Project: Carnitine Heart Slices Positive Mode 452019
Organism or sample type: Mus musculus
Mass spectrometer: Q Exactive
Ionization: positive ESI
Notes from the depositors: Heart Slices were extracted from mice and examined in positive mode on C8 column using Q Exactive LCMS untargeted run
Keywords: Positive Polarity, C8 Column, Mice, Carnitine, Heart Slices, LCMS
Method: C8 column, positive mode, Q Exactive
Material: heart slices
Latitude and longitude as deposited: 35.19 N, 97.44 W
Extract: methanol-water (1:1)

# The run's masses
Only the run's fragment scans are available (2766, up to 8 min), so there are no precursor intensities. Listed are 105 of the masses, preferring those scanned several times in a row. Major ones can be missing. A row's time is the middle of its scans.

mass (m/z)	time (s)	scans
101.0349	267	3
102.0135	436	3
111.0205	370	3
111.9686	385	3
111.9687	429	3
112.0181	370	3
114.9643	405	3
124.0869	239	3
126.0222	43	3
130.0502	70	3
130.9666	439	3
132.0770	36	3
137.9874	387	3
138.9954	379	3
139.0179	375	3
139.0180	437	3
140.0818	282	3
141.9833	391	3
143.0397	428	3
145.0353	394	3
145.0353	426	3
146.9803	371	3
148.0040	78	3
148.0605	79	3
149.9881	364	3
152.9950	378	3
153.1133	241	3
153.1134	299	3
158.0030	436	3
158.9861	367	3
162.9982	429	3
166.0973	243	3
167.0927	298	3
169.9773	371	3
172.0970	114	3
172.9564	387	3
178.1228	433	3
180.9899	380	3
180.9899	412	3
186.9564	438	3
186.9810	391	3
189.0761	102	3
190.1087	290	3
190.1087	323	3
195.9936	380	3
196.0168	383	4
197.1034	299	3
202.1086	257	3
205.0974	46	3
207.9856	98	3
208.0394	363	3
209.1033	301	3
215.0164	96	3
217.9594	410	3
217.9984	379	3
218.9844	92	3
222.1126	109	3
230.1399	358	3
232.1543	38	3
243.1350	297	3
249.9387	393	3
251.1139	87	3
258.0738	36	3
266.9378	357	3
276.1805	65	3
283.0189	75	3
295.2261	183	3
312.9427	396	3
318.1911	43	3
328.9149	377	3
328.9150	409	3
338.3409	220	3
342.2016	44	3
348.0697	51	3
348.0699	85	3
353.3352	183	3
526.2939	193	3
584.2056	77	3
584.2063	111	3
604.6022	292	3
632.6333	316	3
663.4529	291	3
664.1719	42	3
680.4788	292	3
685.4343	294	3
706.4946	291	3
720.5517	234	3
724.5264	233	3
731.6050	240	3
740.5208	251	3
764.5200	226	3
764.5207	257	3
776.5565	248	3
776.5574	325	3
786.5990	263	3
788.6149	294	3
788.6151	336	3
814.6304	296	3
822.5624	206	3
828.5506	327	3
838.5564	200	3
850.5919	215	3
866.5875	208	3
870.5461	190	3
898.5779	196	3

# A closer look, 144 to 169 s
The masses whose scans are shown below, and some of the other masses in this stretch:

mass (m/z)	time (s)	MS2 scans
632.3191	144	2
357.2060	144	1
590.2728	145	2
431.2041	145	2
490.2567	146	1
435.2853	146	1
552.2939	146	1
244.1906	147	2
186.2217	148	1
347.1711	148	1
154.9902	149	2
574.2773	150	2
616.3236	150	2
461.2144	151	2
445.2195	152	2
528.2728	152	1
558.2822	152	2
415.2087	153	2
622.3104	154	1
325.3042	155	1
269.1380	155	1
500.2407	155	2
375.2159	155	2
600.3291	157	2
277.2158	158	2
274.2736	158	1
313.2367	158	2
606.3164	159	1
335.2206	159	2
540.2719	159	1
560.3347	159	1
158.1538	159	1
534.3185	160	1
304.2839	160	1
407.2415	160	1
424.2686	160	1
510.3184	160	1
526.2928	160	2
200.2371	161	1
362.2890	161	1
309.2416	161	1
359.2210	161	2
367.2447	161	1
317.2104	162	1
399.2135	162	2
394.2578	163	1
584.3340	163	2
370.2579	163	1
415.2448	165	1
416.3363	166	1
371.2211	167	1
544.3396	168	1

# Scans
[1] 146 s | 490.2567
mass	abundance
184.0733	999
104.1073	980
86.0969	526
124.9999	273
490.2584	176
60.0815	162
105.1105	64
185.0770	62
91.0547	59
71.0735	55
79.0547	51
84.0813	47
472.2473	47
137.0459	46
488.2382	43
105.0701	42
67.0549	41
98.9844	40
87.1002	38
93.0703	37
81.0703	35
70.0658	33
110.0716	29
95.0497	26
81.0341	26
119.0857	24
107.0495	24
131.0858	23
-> By mass alone: 104.1073 C5H14NO+, 91.0547 C7H7+, 86.0969 C5H12N+, 79.0547 C6H7+, 60.0815 C3H10N+.

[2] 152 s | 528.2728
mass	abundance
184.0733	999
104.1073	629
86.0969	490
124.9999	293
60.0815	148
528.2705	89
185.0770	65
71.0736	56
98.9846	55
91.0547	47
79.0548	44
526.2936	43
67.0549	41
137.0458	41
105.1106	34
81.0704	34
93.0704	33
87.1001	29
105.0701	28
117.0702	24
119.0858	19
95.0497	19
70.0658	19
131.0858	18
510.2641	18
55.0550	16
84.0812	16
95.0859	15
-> By mass alone: 104.1073 C5H14NO+, 86.0969 C5H12N+, 60.0815 C3H10N+.

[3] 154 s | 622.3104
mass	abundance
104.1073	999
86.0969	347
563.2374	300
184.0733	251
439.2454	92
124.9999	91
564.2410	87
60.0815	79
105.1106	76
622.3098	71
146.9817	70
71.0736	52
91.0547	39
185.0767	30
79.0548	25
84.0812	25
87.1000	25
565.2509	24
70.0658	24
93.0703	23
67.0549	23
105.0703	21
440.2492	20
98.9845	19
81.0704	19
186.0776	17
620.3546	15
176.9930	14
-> Tentatively the lipid PC 22:5;O (C30H50NO9P, [M+Na]+).
Assigned peaks:
622.3098 C30H50NNaO9P+ (precursor)
563.2374 C27H41NaO9P+ (loss of C3H9N)
146.9817 C2H5NaO4P+
104.1073 C5H14NO+
86.0969 C5H12N+
60.0815 C3H10N+

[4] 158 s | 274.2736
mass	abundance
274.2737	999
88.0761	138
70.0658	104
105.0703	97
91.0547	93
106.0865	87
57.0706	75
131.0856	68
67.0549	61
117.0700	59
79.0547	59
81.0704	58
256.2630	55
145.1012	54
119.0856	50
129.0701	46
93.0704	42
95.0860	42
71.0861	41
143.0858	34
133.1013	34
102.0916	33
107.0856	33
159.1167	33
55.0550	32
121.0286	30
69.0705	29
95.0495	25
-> Ion formula C16H36NO2+; adduct and structure open.

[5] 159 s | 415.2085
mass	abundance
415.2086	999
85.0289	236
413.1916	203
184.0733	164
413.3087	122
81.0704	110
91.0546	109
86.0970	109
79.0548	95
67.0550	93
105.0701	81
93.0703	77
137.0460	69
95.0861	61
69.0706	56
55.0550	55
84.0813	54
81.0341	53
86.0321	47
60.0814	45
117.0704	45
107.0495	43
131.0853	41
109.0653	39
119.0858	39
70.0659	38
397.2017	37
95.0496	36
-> By mass alone: 131.0853 C10H11+, 119.0858 C9H11+, 117.0704 C9H9+, 109.0653 C7H9O+, 107.0495 C7H7O+, 105.0701 C8H9+, 95.0861 C7H11+, 95.0496 C6H7O+, 93.0703 C7H9+, 91.0546 C7H7+, 86.0970 C5H12N+, 85.0289 C4H5O2+, 84.0813 C5H10N+, 81.0704 C6H9+, 81.0341 C5H5O+, 79.0548 C6H7+, 70.0659 C4H8N+, 69.0706 C5H9+, 67.0550 C5H7+, 60.0814 C3H10N+, 55.0550 C4H7+. Candidate ion formulas, none certain: C19H31N2O8+, score 0.18.

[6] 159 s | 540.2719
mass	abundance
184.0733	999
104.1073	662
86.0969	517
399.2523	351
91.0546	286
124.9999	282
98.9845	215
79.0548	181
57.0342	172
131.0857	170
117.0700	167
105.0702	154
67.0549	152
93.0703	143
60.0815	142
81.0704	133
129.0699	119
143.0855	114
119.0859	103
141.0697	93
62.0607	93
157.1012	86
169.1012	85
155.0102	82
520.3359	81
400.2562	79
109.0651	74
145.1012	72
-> Candidate ion formulas, none certain: C27H43NO8P+, score 0.74. Top candidate: [M+H]+ of C27H42NO8P. Assuming C27H43NO8P+: peaks explained: 184.0733 C5H15NO4P+, 169.1012 C13H13+, 157.1012 C12H13+, 155.0102 C3H8O5P+, 145.1012 C11H13+, 143.0855 C11H11+, 141.0697 C11H9+, 131.0857 C10H11+, 129.0699 C10H9+, 124.9999 C2H6O4P+, 119.0859 C9H11+, 117.0700 C9H9+, 109.0651 C7H9O+, 105.0702 C8H9+, 104.1073 C5H14NO+, 98.9845 H4O4P+, 93.0703 C7H9+, 91.0546 C7H7+, 86.0969 C5H12N+, 81.0704 C6H9+, 79.0548 C6H7+, 67.0549 C5H7+, 62.0607 C2H8NO+, 60.0815 C3H10N+, 57.0342 C3H5O+.

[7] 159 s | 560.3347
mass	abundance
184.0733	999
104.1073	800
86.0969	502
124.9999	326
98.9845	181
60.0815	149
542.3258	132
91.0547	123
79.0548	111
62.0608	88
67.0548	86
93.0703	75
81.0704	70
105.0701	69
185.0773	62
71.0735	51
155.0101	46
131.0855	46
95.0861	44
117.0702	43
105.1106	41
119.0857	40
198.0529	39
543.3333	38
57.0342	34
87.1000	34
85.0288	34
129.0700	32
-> C28H51NO8P+; most likely C28H50NO8P as [M+H]+. No structure assigned.
Assigned peaks:
542.3258 C28H49NO7P+ (loss of H2O)
184.0733 C5H15NO4P+
155.0101 C3H8O5P+
131.0855 C10H11+
124.9999 C2H6O4P+
117.0702 C9H9+
105.0701 C8H9+
104.1073 C5H14NO+
98.9845 H4O4P+
95.0861 C7H11+
93.0703 C7H9+
91.0547 C7H7+
86.0969 C5H12N+
81.0704 C6H9+
79.0548 C6H7+
67.0548 C5H7+
62.0608 C2H8NO+
60.0815 C3H10N+

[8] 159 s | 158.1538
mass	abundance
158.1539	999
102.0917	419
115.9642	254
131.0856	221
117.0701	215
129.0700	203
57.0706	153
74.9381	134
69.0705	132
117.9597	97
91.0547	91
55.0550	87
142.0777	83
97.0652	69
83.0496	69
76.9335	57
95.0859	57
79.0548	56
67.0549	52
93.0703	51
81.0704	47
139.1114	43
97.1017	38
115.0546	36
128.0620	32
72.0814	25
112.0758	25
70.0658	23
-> C9H20NO+; most likely C9H19NO as [M+H]+. No structure assigned.

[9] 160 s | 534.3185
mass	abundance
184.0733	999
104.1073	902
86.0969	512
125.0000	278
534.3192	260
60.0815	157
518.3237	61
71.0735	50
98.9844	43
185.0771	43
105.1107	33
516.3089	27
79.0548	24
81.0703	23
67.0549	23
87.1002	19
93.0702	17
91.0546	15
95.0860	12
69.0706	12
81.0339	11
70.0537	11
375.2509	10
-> Probably PC 18:2, C26H48NO8P, as [M+H]+.
Assigned peaks:
534.3192 C26H49NO8P+ (precursor)
184.0733 C5H15NO4P+
125.0000 C2H6O4P+
104.1073 C5H14NO+
98.9844 H4O4P+
86.0969 C5H12N+
60.0815 C3H10N+

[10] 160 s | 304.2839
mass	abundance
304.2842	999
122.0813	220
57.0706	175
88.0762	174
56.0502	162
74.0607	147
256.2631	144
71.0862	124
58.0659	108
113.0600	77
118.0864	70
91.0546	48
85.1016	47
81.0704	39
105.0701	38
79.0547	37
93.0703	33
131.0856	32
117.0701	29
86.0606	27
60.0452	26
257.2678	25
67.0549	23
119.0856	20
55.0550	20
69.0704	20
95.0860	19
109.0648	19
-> C17H38NO3+; most likely C17H37NO3 as [M+H]+. No structure assigned.
Candidates for C17H37NO3 [M+H]+, with the chance of each:
0.53 N,N-bis(2-hydroxyethyl)tridecan-1-amine oxide, CCCCCCCCCCCCC[N+]([O-])(CCO)CCO
0.47 not listed
Assigned peaks:
304.2842 C17H38NO3+ (precursor)
256.2631 C16H34NO+ (loss of CH4O2)
122.0813 C4H12NO3+
119.0856 C9H11+
118.0864 C5H12NO2+
113.0600 C6H9O2+
109.0648 C7H9O+
105.0701 C8H9+
95.0860 C7H11+
93.0703 C7H9+
91.0546 C7H7+
88.0762 C4H10NO+
86.0606 C4H8NO+
85.1016 C6H13+
81.0704 C6H9+
79.0547 C6H7+
74.0607 C3H8NO+
71.0862 C5H11+
69.0704 C5H9+
67.0549 C5H7+
60.0452 C2H6NO+
58.0659 C3H8N+
57.0706 C4H9+
56.0502 C3H6N+
55.0550 C4H7+

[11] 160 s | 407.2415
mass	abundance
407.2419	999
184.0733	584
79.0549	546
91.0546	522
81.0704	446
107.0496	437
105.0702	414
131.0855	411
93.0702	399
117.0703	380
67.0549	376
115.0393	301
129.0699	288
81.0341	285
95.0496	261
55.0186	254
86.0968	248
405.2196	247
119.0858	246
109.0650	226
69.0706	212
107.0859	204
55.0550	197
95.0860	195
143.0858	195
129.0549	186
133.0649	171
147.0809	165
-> By mass alone: 143.0858 C11H11+, 131.0855 C10H11+, 129.0699 C10H9+, 129.0549 C6H9O3+, 119.0858 C9H11+, 117.0703 C9H9+, 115.0393 C5H7O3+, 107.0859 C8H11+, 107.0496 C7H7O+, 105.0702 C8H9+, 95.0860 C7H11+, 95.0496 C6H7O+, 93.0702 C7H9+, 91.0546 C7H7+, 86.0968 C5H12N+, 81.0704 C6H9+, 81.0341 C5H5O+, 79.0549 C6H7+, 69.0706 C5H9+, 67.0549 C5H7+, 55.0550 C4H7+, 55.0186 C3H3O+.

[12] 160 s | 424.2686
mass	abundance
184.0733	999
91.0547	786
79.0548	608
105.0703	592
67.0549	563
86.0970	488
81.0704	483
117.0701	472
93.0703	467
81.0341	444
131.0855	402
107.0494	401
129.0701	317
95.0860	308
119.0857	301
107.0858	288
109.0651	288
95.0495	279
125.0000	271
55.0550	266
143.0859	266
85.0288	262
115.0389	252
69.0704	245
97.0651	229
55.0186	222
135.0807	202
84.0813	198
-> Candidate ion formulas, none certain: C23H38NO6+, score 0.85. Assuming C23H38NO6+: assigned ions: 143.0859 C11H11+, 135.0807 C9H11O+, 131.0855 C10H11+, 129.0701 C10H9+, 119.0857 C9H11+, 117.0701 C9H9+, 115.0389 C5H7O3+, 109.0651 C7H9O+, 107.0858 C8H11+, 107.0494 C7H7O+, 105.0703 C8H9+, 97.0651 C6H9O+, 95.0860 C7H11+, 95.0495 C6H7O+, 93.0703 C7H9+, 91.0547 C7H7+, 85.0288 C4H5O2+, 81.0704 C6H9+, 81.0341 C5H5O+, 79.0548 C6H7+, 69.0704 C5H9+, 67.0549 C5H7+, 55.0550 C4H7+, 55.0186 C3H3O+.

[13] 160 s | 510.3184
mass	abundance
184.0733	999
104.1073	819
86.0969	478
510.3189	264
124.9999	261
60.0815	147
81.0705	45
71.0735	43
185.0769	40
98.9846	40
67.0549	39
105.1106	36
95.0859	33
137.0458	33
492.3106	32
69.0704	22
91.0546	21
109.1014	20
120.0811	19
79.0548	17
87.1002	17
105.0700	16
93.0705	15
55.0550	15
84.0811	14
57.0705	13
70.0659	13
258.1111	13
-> Tentatively the lipid LPC 16:1;O (C24H48NO8P, [M+H]+).
Assigned peaks:
510.3189 C24H49NO8P+ (precursor)
184.0733 C5H15NO4P+
124.9999 C2H6O4P+
104.1073 C5H14NO+
98.9846 H4O4P+
86.0969 C5H12N+
81.0705 C6H9+
60.0815 C3H10N+

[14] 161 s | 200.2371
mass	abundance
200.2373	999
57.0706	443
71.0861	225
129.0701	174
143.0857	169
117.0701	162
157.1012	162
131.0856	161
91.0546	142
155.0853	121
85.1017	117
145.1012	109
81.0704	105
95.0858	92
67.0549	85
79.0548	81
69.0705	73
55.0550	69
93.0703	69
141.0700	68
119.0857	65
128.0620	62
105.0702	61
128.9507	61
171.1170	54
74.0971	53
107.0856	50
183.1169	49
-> Ion formula C13H30N+; adduct and structure open.

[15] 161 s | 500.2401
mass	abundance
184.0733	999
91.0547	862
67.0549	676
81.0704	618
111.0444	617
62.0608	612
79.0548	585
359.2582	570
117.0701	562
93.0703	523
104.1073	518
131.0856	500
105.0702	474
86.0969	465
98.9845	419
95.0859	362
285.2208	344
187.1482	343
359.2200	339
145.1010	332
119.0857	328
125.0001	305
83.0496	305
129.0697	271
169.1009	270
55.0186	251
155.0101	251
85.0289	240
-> By mass alone: 169.1009 C13H13+, 145.1010 C11H13+, 131.0856 C10H11+, 129.0697 C10H9+, 119.0857 C9H11+, 117.0701 C9H9+, 111.0444 C6H7O2+, 105.0702 C8H9+, 104.1073 C5H14NO+, 95.0859 C7H11+, 93.0703 C7H9+, 91.0547 C7H7+, 86.0969 C5H12N+, 85.0289 C4H5O2+, 83.0496 C5H7O+, 81.0704 C6H9+, 79.0548 C6H7+, 67.0549 C5H7+, 62.0608 C2H8NO+, 55.0186 C3H3O+. Candidate ion formulas, none certain: C24H39NO8P+, score 0.40.

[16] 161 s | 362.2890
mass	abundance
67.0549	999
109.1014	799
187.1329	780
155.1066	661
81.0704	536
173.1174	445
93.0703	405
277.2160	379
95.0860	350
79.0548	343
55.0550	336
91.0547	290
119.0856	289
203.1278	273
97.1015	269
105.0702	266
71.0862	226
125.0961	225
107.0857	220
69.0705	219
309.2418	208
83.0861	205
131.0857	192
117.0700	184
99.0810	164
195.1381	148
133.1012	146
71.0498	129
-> C19H40NO5+; most likely C19H36O5 as [M+NH4]+. No structure assigned. Class: Fatty Acyls.
Assigned peaks:
309.2418 C19H33O3+ (loss of 2 H2O + NH3)
277.2160 C18H29O2+
203.1278 C10H19O4+
195.1381 C12H19O2+
187.1329 C10H19O3+
173.1174 C9H17O3+
155.1066 C9H15O2+
133.1012 C10H13+
131.0857 C10H11+
125.0961 C8H13O+
119.0856 C9H11+
117.0700 C9H9+
109.1014 C8H13+
107.0857 C8H11+
105.0702 C8H9+
99.0810 C6H11O+
97.1015 C7H13+
95.0860 C7H11+
93.0703 C7H9+
91.0547 C7H7+
83.0861 C6H11+
81.0704 C6H9+
79.0548 C6H7+
71.0862 C5H11+
71.0498 C4H7O+
69.0705 C5H9+
67.0549 C5H7+
55.0550 C4H7+

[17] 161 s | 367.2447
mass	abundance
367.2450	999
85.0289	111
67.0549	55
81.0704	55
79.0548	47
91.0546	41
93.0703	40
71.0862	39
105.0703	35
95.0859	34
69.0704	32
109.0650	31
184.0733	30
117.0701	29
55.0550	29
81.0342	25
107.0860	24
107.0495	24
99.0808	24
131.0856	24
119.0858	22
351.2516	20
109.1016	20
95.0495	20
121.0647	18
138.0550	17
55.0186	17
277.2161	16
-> Elutes with scan 16, and together they fit one molecule, C19H36O5, as [M+NH4]+ there and [M+Na]+ here. Going by this scan only: By mass alone: 131.0856 C10H11+, 119.0858 C9H11+, 117.0701 C9H9+, 109.1016 C8H13+, 107.0860 C8H11+, 107.0495 C7H7O+, 105.0703 C8H9+, 99.0808 C6H11O+, 95.0859 C7H11+, 95.0495 C6H7O+, 93.0703 C7H9+, 91.0546 C7H7+, 85.0289 C4H5O2+, 81.0704 C6H9+, 81.0342 C5H5O+, 79.0548 C6H7+, 71.0862 C5H11+, 69.0704 C5H9+, 67.0549 C5H7+, 55.0550 C4H7+, 55.0186 C3H3O+.

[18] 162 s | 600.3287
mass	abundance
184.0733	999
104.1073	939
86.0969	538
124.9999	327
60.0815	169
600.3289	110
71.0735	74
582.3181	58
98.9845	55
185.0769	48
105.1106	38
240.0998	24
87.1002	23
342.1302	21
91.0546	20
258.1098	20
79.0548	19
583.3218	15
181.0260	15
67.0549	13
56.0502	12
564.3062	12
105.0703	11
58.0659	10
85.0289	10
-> Comes out with scan 3, and together they fit one molecule, C30H50NO9P, as [M+Na]+ there and [M+H]+ here. That would make the ion C30H51NO9P+.
Assigned peaks:
600.3289 C30H51NO9P+ (precursor)
582.3181 C30H49NO8P+ (loss of H2O)
184.0733 C5H15NO4P+
124.9999 C2H6O4P+
104.1073 C5H14NO+
98.9845 H4O4P+
86.0969 C5H12N+
60.0815 C3H10N+

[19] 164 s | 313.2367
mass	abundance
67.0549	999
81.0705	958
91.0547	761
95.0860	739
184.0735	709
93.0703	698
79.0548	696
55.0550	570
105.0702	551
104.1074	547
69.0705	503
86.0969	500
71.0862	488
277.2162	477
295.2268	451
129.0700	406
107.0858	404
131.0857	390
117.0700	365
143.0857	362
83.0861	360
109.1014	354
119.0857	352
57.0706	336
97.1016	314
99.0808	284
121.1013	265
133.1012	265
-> Mass differences fit H2O to 295.2268, 2 H2O to 277.2162. By mass alone: 121.1013 C9H13+, 109.1014 C8H13+, 107.0858 C8H11+, 105.0702 C8H9+, 104.1074 C5H14NO+, 99.0808 C6H11O+, 97.1016 C7H13+, 95.0860 C7H11+, 93.0703 C7H9+, 91.0547 C7H7+, 86.0969 C5H12N+, 83.0861 C6H11+, 81.0705 C6H9+, 79.0548 C6H7+, 71.0862 C5H11+, 69.0705 C5H9+, 67.0549 C5H7+, 57.0706 C4H9+, 55.0550 C4H7+.

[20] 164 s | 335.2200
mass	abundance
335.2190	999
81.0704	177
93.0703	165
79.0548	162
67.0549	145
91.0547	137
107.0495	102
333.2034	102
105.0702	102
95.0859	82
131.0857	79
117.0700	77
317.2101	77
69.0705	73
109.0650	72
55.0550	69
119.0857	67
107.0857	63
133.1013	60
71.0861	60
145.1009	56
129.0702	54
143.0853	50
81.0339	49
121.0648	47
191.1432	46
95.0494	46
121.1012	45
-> Mass differences fit H2O to 317.2101. By mass alone: 145.1009 C11H13+, 143.0853 C11H11+, 133.1013 C10H13+, 131.0857 C10H11+, 129.0702 C10H9+, 121.1012 C9H13+, 119.0857 C9H11+, 117.0700 C9H9+, 109.0650 C7H9O+, 107.0857 C8H11+, 107.0495 C7H7O+, 105.0702 C8H9+, 95.0859 C7H11+, 95.0494 C6H7O+, 93.0703 C7H9+, 91.0547 C7H7+, 81.0704 C6H9+, 81.0339 C5H5O+, 79.0548 C6H7+, 71.0861 C5H11+, 69.0705 C5H9+, 67.0549 C5H7+, 55.0550 C4H7+.

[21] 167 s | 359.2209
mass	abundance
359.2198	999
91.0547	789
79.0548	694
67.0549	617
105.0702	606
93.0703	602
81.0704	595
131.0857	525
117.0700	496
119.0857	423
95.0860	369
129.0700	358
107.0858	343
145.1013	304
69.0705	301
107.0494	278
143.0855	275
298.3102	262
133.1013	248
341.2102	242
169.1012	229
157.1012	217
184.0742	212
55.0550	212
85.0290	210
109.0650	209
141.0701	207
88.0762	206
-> By mass alone: 169.1012 C13H13+, 157.1012 C12H13+, 145.1013 C11H13+, 143.0855 C11H11+, 141.0701 C11H9+, 133.1013 C10H13+, 131.0857 C10H11+, 129.0700 C10H9+, 119.0857 C9H11+, 117.0700 C9H9+, 107.0858 C8H11+, 107.0494 C7H7O+, 105.0702 C8H9+, 95.0860 C7H11+, 93.0703 C7H9+, 91.0547 C7H7+, 88.0762 C4H10NO+, 85.0290 C4H5O2+, 81.0704 C6H9+, 79.0548 C6H7+, 69.0705 C5H9+, 67.0549 C5H7+, 55.0550 C4H7+.

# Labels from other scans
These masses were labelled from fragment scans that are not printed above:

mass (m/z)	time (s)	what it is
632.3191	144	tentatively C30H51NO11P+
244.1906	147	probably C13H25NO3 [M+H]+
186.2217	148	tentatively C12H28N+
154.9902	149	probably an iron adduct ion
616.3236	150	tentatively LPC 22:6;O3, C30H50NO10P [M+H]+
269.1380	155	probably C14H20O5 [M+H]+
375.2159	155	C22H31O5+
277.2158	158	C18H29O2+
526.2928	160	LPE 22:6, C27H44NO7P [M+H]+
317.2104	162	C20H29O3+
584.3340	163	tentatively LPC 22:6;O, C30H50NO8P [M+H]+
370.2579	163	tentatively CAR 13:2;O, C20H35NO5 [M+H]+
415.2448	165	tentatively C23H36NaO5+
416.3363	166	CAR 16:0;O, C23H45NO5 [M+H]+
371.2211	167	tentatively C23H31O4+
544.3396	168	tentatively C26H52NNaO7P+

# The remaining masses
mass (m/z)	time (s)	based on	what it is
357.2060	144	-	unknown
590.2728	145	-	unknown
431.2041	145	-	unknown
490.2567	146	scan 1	unknown
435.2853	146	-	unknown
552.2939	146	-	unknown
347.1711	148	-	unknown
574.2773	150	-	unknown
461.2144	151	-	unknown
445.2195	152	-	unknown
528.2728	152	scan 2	unknown
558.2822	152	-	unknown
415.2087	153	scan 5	unknown
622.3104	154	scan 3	tentatively PC 22:5;O, C30H50NO9P [M+Na]+
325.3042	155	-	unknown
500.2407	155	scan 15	unknown
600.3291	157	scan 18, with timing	probably [M+H]+ of the molecule that gives 622.3104 (tentatively PC 22:5;O)
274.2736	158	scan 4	probably C16H36NO2+
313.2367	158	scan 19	unknown
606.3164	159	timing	probably [M+Na]+ of the molecule that gives 584.3340 (tentatively LPC 22:6;O)
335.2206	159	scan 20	unknown
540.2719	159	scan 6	unknown
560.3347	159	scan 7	probably C28H50NO8P [M+H]+
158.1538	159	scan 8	probably C9H19NO [M+H]+
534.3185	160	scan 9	likely PC 18:2, C26H48NO8P [M+H]+
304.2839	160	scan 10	probably C17H37NO3 [M+H]+
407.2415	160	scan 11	unknown
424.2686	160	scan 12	unknown
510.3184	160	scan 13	tentatively LPC 16:1;O, C24H48NO8P [M+H]+
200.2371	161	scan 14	probably C13H30N+
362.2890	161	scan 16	probably C19H36O5 [M+NH4]+
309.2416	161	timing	probably [M+H-2H2O]+ of the molecule that gives 362.2890 (C19H36O5)
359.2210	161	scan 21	unknown
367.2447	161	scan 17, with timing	probably [M+Na]+ of the molecule that gives 362.2890 (C19H36O5)
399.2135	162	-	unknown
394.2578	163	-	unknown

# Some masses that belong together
- At 154 s, 2 masses probably come from one molecule, tentatively PC 22:5;O (C30H50NO9P): 622.3104 [M+Na]+ and 600.3291 [M+H]+.
- At 161 s, 3 masses probably come from one molecule, C19H36O5: 362.2890 [M+NH4]+, 367.2447 [M+Na]+ and 309.2416 [M+H-2H2O]+.
- At 163 s, 2 masses probably come from one molecule, tentatively LPC 22:6;O (C30H50NO8P): 584.3340 [M+H]+ and 606.3164 [M+Na]+.